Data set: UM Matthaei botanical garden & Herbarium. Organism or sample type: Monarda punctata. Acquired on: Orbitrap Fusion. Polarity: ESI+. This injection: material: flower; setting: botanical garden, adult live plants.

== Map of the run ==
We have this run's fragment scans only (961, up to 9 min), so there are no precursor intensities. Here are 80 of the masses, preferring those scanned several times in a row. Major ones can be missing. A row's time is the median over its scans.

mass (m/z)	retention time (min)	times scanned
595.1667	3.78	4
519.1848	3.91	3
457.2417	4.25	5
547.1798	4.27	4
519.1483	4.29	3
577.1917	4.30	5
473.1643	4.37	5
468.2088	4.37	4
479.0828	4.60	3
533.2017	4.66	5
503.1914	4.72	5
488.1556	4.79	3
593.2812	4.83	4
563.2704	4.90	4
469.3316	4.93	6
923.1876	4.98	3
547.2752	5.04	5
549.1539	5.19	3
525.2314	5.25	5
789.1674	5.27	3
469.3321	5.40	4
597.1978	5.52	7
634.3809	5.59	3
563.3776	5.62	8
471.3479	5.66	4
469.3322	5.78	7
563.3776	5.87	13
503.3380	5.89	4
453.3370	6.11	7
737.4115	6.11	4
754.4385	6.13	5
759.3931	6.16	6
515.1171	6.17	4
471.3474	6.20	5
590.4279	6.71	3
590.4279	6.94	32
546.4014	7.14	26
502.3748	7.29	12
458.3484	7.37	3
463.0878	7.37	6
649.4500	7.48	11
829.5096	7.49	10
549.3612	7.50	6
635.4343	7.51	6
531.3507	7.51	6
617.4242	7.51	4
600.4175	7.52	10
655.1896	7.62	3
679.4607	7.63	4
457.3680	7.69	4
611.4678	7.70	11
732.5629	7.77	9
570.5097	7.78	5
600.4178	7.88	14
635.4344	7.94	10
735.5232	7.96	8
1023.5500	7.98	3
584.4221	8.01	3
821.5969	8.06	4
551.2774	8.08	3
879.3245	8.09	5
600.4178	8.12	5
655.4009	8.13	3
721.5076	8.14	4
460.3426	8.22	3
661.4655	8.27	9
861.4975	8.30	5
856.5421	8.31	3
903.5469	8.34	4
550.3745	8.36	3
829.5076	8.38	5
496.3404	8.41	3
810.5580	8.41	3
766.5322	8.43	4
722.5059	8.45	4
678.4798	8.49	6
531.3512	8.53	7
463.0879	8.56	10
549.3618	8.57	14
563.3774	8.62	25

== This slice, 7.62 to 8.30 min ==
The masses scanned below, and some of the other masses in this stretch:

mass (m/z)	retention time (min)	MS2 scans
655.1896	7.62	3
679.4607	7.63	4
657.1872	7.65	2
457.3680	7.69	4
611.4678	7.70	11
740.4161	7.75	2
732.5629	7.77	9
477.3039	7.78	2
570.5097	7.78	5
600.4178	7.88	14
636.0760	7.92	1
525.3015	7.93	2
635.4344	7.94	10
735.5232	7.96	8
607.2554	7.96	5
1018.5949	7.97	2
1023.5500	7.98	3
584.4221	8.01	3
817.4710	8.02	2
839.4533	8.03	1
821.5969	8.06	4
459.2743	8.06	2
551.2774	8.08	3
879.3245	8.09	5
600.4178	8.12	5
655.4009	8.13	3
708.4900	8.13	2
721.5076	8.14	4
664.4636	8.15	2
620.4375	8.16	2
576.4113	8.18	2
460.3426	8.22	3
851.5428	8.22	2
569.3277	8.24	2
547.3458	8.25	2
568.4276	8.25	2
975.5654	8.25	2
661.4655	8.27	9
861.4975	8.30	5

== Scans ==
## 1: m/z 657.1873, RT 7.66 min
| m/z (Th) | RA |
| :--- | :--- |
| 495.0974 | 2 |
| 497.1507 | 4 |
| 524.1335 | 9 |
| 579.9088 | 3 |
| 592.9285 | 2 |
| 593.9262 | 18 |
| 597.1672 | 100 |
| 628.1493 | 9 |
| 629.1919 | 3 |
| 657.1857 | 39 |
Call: Neutral losses: C2H4O2 to 597.1672. Tentative formulas, best first: C38H29N2O9+ 0.08. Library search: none.

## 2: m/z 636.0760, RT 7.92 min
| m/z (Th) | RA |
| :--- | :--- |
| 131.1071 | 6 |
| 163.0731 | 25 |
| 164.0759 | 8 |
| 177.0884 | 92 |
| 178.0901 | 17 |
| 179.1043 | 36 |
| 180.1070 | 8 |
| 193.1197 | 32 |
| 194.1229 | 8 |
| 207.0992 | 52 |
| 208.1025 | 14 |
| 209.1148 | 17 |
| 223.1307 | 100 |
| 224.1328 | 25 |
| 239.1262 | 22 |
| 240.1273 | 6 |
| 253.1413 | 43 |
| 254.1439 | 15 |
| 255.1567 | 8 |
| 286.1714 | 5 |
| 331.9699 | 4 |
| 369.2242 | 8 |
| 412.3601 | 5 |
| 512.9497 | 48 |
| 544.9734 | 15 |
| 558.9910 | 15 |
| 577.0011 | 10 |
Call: Neutral losses: C3H9N to 577.0011. Fragments with one fitting formula: 131.1071 C7H15O2+. Formula: undetermined. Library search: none.

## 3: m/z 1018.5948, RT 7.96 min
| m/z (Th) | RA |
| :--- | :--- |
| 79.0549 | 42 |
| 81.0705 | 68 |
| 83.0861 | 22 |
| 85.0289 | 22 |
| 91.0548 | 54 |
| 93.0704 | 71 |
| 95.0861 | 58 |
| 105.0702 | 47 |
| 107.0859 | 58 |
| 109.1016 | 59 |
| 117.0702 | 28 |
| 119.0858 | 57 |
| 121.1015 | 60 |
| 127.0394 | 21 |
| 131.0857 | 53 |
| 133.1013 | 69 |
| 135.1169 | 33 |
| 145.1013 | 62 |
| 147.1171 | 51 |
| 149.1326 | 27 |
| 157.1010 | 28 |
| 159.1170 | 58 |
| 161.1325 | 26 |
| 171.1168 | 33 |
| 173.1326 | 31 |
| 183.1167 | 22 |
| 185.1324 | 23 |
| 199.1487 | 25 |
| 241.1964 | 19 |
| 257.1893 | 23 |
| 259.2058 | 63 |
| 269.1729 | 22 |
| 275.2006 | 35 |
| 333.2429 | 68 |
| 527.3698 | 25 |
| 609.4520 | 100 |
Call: Fragments with one fitting formula: 173.1326 C13H17+, 171.1168 C13H15+, 161.1325 C12H17+, 159.1170 C12H15+, 157.1010 C12H13+, 149.1326 C11H17+, 147.1171 C11H15+, 145.1013 C11H13+, 135.1169 C10H15+, 133.1013 C10H13+, 131.0857 C10H11+, 127.0394 C6H7O3+, 121.1015 C9H13+, 119.0858 C9H11+, 117.0702 C9H9+, 109.1016 C8H13+, 107.0859 C8H11+, 105.0702 C8H9+, 95.0861 C7H11+, 93.0704 C7H9+, 91.0548 C7H7+, 85.0289 C4H5O2+, 83.0861 C6H11+, 81.0705 C6H9+, 79.0549 C6H7+. Formula: undetermined. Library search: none.

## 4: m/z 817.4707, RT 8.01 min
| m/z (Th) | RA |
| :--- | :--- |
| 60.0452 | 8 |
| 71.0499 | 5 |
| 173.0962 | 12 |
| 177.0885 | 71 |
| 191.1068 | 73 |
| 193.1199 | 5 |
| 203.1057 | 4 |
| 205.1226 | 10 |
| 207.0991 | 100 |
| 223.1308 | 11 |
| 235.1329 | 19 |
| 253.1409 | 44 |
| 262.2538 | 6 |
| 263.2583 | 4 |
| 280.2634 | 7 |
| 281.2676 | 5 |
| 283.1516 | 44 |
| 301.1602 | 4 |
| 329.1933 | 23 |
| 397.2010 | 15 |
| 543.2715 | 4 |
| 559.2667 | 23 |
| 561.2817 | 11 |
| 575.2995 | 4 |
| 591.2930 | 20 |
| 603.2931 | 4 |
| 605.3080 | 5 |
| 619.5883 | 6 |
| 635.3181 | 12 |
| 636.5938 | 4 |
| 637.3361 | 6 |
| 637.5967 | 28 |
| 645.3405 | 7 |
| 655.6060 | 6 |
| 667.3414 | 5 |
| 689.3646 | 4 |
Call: Tentative composition C40H74KO14+. This ion alone may not settle the call.

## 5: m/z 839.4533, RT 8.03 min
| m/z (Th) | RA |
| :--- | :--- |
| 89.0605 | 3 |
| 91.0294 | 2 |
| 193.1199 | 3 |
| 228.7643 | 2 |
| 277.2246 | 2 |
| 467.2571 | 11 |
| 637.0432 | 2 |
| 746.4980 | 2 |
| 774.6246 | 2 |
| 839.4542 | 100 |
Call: Fragments with one fitting formula: 91.0294 C5H3N2+, 89.0605 C4H9O2+. Formula: undetermined. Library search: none.

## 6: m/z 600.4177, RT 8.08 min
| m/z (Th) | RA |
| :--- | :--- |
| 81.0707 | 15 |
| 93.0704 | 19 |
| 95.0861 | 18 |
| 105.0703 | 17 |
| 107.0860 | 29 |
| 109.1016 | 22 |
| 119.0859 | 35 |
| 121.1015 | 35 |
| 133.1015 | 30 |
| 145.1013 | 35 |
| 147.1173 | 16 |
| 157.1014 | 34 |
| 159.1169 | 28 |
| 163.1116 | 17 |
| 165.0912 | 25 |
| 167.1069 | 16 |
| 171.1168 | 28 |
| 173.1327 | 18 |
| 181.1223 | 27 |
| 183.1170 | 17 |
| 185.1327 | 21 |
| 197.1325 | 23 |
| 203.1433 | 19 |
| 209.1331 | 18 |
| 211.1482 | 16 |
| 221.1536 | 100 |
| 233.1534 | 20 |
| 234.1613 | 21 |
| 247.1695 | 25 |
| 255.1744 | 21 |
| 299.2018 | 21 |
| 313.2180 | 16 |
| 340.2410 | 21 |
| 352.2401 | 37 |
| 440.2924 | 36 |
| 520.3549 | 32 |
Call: Fragments with one fitting formula: 173.1327 C13H17+, 171.1168 C13H15+, 159.1169 C12H15+, 157.1014 C12H13+, 147.1173 C11H15+, 145.1013 C11H13+, 133.1015 C10H13+, 121.1015 C9H13+, 119.0859 C9H11+, 109.1016 C8H13+, 107.0860 C8H11+, 105.0703 C8H9+, 95.0861 C7H11+, 93.0704 C7H9+, 81.0707 C6H9+. Tentative formulas, best first: C36H59NO4P+ 0.23. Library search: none.

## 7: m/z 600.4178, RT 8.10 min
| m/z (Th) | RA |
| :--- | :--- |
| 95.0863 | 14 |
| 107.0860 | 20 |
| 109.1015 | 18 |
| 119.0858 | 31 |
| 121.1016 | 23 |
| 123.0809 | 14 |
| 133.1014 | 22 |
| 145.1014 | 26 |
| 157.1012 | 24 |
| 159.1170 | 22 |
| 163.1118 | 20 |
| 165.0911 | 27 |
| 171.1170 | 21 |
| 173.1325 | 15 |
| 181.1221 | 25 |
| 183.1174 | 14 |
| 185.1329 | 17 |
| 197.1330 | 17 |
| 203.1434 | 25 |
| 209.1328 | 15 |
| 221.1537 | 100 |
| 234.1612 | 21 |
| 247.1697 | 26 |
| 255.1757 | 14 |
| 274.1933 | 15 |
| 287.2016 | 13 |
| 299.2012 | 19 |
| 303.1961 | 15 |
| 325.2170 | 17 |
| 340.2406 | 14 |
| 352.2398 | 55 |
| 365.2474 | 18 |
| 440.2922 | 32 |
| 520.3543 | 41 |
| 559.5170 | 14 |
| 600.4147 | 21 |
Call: Fragments with one fitting formula: 173.1325 C13H17+, 171.1170 C13H15+, 159.1170 C12H15+, 157.1012 C12H13+, 145.1014 C11H13+, 133.1014 C10H13+, 123.0809 C8H11O+, 121.1016 C9H13+, 119.0858 C9H11+, 109.1015 C8H13+, 107.0860 C8H11+, 95.0863 C7H11+. Tentative formulas, best first: C36H59NO4P+ 0.23. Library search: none.

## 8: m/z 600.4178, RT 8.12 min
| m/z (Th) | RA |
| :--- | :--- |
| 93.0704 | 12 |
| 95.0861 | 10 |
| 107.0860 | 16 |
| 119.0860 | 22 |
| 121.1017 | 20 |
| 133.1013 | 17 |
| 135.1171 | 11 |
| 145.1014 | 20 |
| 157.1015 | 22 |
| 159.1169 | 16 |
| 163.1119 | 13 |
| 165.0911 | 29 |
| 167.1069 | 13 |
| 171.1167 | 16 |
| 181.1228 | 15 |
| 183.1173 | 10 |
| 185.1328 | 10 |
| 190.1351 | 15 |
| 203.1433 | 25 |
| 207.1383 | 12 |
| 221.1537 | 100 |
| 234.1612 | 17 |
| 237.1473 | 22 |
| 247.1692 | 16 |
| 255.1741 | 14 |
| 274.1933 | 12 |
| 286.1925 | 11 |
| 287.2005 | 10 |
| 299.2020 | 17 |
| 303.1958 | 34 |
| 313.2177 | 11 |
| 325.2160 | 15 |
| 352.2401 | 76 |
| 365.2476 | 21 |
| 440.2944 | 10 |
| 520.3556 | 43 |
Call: Fragments with one fitting formula: 171.1167 C13H15+, 159.1169 C12H15+, 157.1015 C12H13+, 145.1014 C11H13+, 135.1171 C10H15+, 133.1013 C10H13+, 121.1017 C9H13+, 119.0860 C9H11+, 107.0860 C8H11+, 95.0861 C7H11+, 93.0704 C7H9+. Tentative formulas, best first: C36H59NO4P+ 0.19. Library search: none.

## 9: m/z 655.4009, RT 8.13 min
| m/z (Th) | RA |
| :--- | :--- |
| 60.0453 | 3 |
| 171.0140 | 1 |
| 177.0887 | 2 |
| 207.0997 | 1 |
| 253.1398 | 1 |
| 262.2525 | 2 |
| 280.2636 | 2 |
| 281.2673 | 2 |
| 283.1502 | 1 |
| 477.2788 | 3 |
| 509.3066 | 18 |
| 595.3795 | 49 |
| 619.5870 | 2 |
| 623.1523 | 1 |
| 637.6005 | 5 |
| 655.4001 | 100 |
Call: Neutral losses: C2H4O2 to 595.3795. Fragments with one fitting formula: 60.0453 C2H6NO+. Formula: undetermined. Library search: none.

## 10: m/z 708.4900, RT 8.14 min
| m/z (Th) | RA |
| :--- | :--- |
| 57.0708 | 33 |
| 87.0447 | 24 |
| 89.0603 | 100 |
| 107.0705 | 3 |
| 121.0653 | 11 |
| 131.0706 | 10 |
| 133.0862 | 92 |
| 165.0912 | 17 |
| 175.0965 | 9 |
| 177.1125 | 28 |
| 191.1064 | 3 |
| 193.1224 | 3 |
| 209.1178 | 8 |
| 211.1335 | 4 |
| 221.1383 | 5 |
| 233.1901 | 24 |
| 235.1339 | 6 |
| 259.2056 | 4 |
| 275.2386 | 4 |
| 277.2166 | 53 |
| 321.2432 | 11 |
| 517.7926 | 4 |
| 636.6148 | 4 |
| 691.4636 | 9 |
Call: [M+NH4]+ of C36H66O12; best candidate, uncertain: Octoxynol-11, CC(C)(C)CC(C)(C)c1ccc(OCCOCCOCCOCCOCCOCCOCCOCCOCCOCCOCCO)cc1.
Chance of each structure for C36H66O12 [M+NH4]+:
- Octoxynol-11, CC(C)(C)CC(C)(C)c1ccc(OCCOCCOCCOCCOCCOCCOCCOCCOCCOCCOCCO)cc1 (0.57)
- CCCCCCCCc1ccc(OCCOCCOCCOCCOCCOCCOCCOCCOCCOCCOCCO)cc1 (0.08)
- something else (0.35)
Fragment ions:
- 57.0708 C4H9+
- 87.0447 C4H7O2+
- 89.0603 C4H9O2+
- 121.0653 C8H9O+
- 131.0706 C6H11O3+
- 133.0862 C6H13O3+
- 165.0912 C10H13O2+
- 175.0965 C8H15O4+
- 177.1125 C8H17O4+
- 209.1178 C12H17O3+
- 211.1335 C12H19O3+
- 221.1383 C10H21O5+
- 233.1901 C16H25O+
- 235.1339 C14H19O3+
- 275.2386 C19H31O+
- 277.2166 C18H29O2+
- 321.2432 C20H33O3+
- 691.4636 C36H67O12+ (loss of NH3)

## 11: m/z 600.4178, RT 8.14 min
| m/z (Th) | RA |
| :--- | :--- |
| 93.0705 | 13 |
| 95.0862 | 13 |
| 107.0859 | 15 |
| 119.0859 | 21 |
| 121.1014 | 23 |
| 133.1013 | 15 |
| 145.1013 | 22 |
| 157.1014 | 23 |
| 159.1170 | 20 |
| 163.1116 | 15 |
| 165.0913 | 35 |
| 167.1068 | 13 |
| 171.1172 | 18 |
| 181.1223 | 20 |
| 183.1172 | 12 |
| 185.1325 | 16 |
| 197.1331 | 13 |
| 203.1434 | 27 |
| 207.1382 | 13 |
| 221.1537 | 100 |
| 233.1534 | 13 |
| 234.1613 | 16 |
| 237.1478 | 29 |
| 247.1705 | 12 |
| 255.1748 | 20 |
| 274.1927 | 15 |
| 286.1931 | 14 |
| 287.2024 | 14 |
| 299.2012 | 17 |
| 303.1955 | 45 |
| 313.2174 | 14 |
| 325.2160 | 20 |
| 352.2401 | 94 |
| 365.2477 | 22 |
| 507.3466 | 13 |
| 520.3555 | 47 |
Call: Fragments with one fitting formula: 171.1172 C13H15+, 159.1170 C12H15+, 157.1014 C12H13+, 145.1013 C11H13+, 133.1013 C10H13+, 121.1014 C9H13+, 119.0859 C9H11+, 107.0859 C8H11+, 95.0862 C7H11+, 93.0705 C7H9+. Tentative formulas, best first: C36H59NO4P+ 0.23. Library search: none.

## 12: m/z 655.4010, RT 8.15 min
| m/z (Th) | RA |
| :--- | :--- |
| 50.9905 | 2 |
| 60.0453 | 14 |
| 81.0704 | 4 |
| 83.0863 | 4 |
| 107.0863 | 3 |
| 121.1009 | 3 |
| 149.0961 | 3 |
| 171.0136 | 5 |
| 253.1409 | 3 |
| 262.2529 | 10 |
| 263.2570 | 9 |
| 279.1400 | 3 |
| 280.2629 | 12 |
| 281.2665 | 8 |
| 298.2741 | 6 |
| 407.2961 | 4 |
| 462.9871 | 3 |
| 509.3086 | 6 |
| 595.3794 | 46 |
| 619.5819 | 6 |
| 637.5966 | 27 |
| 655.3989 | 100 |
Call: Neutral losses: C2H4O2 to 595.3794. Fragments with one fitting formula: 121.1009 C9H13+, 107.0863 C8H11+, 83.0863 C6H11+, 81.0704 C6H9+, 60.0453 C2H6NO+. Formula: undetermined. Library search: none.

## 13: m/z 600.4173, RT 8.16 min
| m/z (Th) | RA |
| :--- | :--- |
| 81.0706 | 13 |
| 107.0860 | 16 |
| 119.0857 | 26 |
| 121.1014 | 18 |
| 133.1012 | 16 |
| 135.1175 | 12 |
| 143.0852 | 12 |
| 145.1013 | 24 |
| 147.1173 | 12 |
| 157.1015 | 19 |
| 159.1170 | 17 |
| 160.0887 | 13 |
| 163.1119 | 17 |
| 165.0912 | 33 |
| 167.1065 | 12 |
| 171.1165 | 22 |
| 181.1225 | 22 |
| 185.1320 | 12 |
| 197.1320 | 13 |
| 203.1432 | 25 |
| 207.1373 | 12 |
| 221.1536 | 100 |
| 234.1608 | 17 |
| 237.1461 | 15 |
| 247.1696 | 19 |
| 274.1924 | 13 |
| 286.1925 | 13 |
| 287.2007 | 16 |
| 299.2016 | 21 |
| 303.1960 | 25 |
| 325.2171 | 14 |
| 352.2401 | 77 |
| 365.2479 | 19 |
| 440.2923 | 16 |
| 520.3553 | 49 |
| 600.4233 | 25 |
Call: Fragments with one fitting formula: 171.1165 C13H15+, 163.1119 C11H15O+, 159.1170 C12H15+, 157.1015 C12H13+, 147.1173 C11H15+, 145.1013 C11H13+, 143.0852 C11H11+, 135.1175 C10H15+, 133.1012 C10H13+, 121.1014 C9H13+, 119.0857 C9H11+, 107.0860 C8H11+, 81.0706 C6H9+. Tentative formulas, best first: C36H59NO4P+ 0.23. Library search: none.

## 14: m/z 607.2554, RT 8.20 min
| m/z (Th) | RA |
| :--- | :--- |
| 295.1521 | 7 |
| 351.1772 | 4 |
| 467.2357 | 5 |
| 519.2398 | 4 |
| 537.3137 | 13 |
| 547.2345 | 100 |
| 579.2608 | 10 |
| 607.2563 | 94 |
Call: Tentative composition C35H35N4O6+.
Chance of each structure for C35H34N4O6 [M+H]+:
- C=CC1=C(C)c2cc3[nH]c(cc4nc(cc5[nH]c(cc1n2)c(C)c5CCC(=O)O)C(C)=C4C=CC(=O)O)c(CCC(=O)O)c3C (0.16)
- C=Cc1c(C)c2cc3nc(cc4[nH]c(cc5nc(cc1[nH]2)C(C)=C5CCC(=O)O)c(C)c4C=CC(=O)O)C(CCC(=O)O)=C3C (0.11)
- something else (0.73)
Fragment ions:
- 519.2398 C32H31N4O3+ (loss of C3H4O3)
- 547.2345 C33H31N4O4+ (loss of C2H4O2)
- 579.2608 C34H35N4O5+ (loss of CO)
- 607.2563 C35H35N4O6+ (precursor)

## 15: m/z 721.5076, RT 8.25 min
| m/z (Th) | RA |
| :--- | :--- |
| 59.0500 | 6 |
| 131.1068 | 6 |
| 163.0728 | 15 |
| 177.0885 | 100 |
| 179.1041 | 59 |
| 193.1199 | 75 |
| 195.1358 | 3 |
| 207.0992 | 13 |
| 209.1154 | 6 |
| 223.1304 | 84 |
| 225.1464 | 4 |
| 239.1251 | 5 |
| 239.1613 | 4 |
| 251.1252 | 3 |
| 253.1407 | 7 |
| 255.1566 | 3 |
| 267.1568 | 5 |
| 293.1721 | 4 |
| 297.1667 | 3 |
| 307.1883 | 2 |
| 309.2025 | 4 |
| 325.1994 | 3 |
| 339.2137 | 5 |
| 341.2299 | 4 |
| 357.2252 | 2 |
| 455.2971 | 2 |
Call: Fragments with one fitting formula: 131.1068 C7H15O2+, 59.0500 C3H7O+. Tentative formulas, best first: C36H74NaO12+ 0.12. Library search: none.

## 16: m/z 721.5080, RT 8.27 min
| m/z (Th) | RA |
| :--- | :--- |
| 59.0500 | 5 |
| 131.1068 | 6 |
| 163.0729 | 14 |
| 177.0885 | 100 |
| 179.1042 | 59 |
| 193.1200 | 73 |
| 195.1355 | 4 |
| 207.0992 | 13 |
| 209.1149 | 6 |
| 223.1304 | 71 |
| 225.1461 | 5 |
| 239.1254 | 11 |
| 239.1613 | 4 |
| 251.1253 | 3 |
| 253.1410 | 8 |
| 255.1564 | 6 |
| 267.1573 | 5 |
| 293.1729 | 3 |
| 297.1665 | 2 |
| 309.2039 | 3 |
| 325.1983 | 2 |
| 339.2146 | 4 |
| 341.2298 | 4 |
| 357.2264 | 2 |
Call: Fragments with one fitting formula: 131.1068 C7H15O2+, 59.0500 C3H7O+. Tentative formulas, best first: C36H74NaO12+ 0.12. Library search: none.

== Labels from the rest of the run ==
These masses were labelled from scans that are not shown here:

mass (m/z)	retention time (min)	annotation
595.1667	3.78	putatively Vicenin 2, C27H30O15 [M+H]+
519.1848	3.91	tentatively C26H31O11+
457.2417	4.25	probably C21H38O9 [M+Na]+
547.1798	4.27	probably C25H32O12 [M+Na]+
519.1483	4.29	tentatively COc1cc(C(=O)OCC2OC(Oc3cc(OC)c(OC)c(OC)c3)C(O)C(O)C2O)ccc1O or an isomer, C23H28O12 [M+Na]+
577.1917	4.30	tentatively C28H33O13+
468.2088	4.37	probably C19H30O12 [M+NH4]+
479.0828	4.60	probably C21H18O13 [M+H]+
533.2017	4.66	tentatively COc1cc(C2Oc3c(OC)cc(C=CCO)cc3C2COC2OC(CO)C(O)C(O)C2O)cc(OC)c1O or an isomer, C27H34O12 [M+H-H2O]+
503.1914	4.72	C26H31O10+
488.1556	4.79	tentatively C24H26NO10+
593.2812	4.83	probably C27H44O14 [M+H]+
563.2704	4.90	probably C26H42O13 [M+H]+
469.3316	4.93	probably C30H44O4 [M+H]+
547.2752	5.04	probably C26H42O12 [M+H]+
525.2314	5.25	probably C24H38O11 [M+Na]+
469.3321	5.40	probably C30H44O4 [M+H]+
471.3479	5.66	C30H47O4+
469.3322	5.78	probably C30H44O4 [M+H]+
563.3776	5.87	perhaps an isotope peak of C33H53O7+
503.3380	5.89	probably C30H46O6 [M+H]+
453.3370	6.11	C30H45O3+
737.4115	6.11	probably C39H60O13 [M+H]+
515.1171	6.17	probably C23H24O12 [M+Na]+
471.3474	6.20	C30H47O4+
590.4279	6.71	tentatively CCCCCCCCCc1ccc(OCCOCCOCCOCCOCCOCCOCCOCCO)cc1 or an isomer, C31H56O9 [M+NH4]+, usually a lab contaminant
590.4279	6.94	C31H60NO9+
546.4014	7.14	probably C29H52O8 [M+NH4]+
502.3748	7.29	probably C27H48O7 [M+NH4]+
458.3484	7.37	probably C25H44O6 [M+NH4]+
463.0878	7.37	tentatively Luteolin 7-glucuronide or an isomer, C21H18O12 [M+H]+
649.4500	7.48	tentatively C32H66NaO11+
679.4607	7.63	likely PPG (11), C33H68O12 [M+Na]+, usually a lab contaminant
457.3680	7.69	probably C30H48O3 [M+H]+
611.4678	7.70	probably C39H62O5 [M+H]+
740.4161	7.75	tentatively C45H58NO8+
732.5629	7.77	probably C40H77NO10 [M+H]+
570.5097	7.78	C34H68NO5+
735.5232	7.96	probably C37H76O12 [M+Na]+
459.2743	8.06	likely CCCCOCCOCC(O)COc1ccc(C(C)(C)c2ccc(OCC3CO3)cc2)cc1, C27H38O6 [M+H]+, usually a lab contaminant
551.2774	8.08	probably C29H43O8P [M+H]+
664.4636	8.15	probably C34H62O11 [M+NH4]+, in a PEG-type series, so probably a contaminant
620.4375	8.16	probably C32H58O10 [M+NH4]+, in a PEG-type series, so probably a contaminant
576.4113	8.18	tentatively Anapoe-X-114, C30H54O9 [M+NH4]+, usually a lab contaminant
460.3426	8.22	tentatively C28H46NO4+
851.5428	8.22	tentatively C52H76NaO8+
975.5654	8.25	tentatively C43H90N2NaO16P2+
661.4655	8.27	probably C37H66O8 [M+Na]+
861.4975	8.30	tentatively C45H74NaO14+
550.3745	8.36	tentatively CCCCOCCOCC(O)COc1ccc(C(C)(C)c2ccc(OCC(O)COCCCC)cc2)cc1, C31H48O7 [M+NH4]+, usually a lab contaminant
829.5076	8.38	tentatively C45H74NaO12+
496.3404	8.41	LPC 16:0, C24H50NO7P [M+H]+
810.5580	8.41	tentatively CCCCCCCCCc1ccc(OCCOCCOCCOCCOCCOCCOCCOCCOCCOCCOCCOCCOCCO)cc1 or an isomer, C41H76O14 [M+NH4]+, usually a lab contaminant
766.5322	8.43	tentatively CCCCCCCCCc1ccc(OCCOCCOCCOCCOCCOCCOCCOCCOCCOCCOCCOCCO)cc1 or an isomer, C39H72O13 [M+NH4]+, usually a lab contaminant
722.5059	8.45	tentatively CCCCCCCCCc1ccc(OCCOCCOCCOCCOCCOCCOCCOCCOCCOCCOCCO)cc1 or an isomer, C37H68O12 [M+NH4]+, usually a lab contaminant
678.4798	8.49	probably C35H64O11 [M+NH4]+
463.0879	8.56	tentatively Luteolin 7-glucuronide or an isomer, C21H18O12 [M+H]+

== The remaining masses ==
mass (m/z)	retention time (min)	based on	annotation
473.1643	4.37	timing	probably [M+Na]+ of the molecule that gives 468.2088 (C19H30O12)
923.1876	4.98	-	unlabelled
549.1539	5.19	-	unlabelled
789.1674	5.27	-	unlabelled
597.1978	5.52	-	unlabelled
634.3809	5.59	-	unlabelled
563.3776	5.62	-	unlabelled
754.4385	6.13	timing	probably [M+NH4]+ of the molecule that gives 737.4115 (C39H60O13)
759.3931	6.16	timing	probably [M+Na]+ of the molecule that gives 737.4115 (C39H60O13)
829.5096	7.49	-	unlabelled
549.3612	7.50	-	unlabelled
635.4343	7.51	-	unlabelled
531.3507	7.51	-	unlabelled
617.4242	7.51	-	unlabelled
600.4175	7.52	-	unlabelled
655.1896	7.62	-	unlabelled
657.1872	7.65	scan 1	unlabelled
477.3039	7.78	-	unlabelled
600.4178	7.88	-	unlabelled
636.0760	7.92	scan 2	unlabelled
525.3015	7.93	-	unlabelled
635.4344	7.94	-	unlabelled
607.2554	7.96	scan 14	tentatively C35H35N4O6+
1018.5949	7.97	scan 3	unlabelled
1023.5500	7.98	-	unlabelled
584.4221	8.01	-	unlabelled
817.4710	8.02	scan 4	tentatively C40H74KO14+
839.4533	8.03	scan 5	unlabelled
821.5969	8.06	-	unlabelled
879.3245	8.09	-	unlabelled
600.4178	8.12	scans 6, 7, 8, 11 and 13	unlabelled
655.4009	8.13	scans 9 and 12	unlabelled
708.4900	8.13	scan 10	tentatively Octoxynol-11, C36H66O12 [M+NH4]+, usually a lab contaminant
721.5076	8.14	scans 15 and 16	unlabelled
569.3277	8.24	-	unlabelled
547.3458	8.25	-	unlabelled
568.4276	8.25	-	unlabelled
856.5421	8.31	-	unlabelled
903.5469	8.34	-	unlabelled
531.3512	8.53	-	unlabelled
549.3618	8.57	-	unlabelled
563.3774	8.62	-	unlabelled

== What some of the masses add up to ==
- At 4.37 min, 2 masses probably come from one molecule, C19H30O12: 468.2088 [M+NH4]+ and 473.1643 [M+Na]+.
- At 6.11 min, 3 masses probably come from one molecule, C39H60O13: 737.4115 [M+H]+, 759.3931 [M+Na]+ and 754.4385 [M+NH4]+.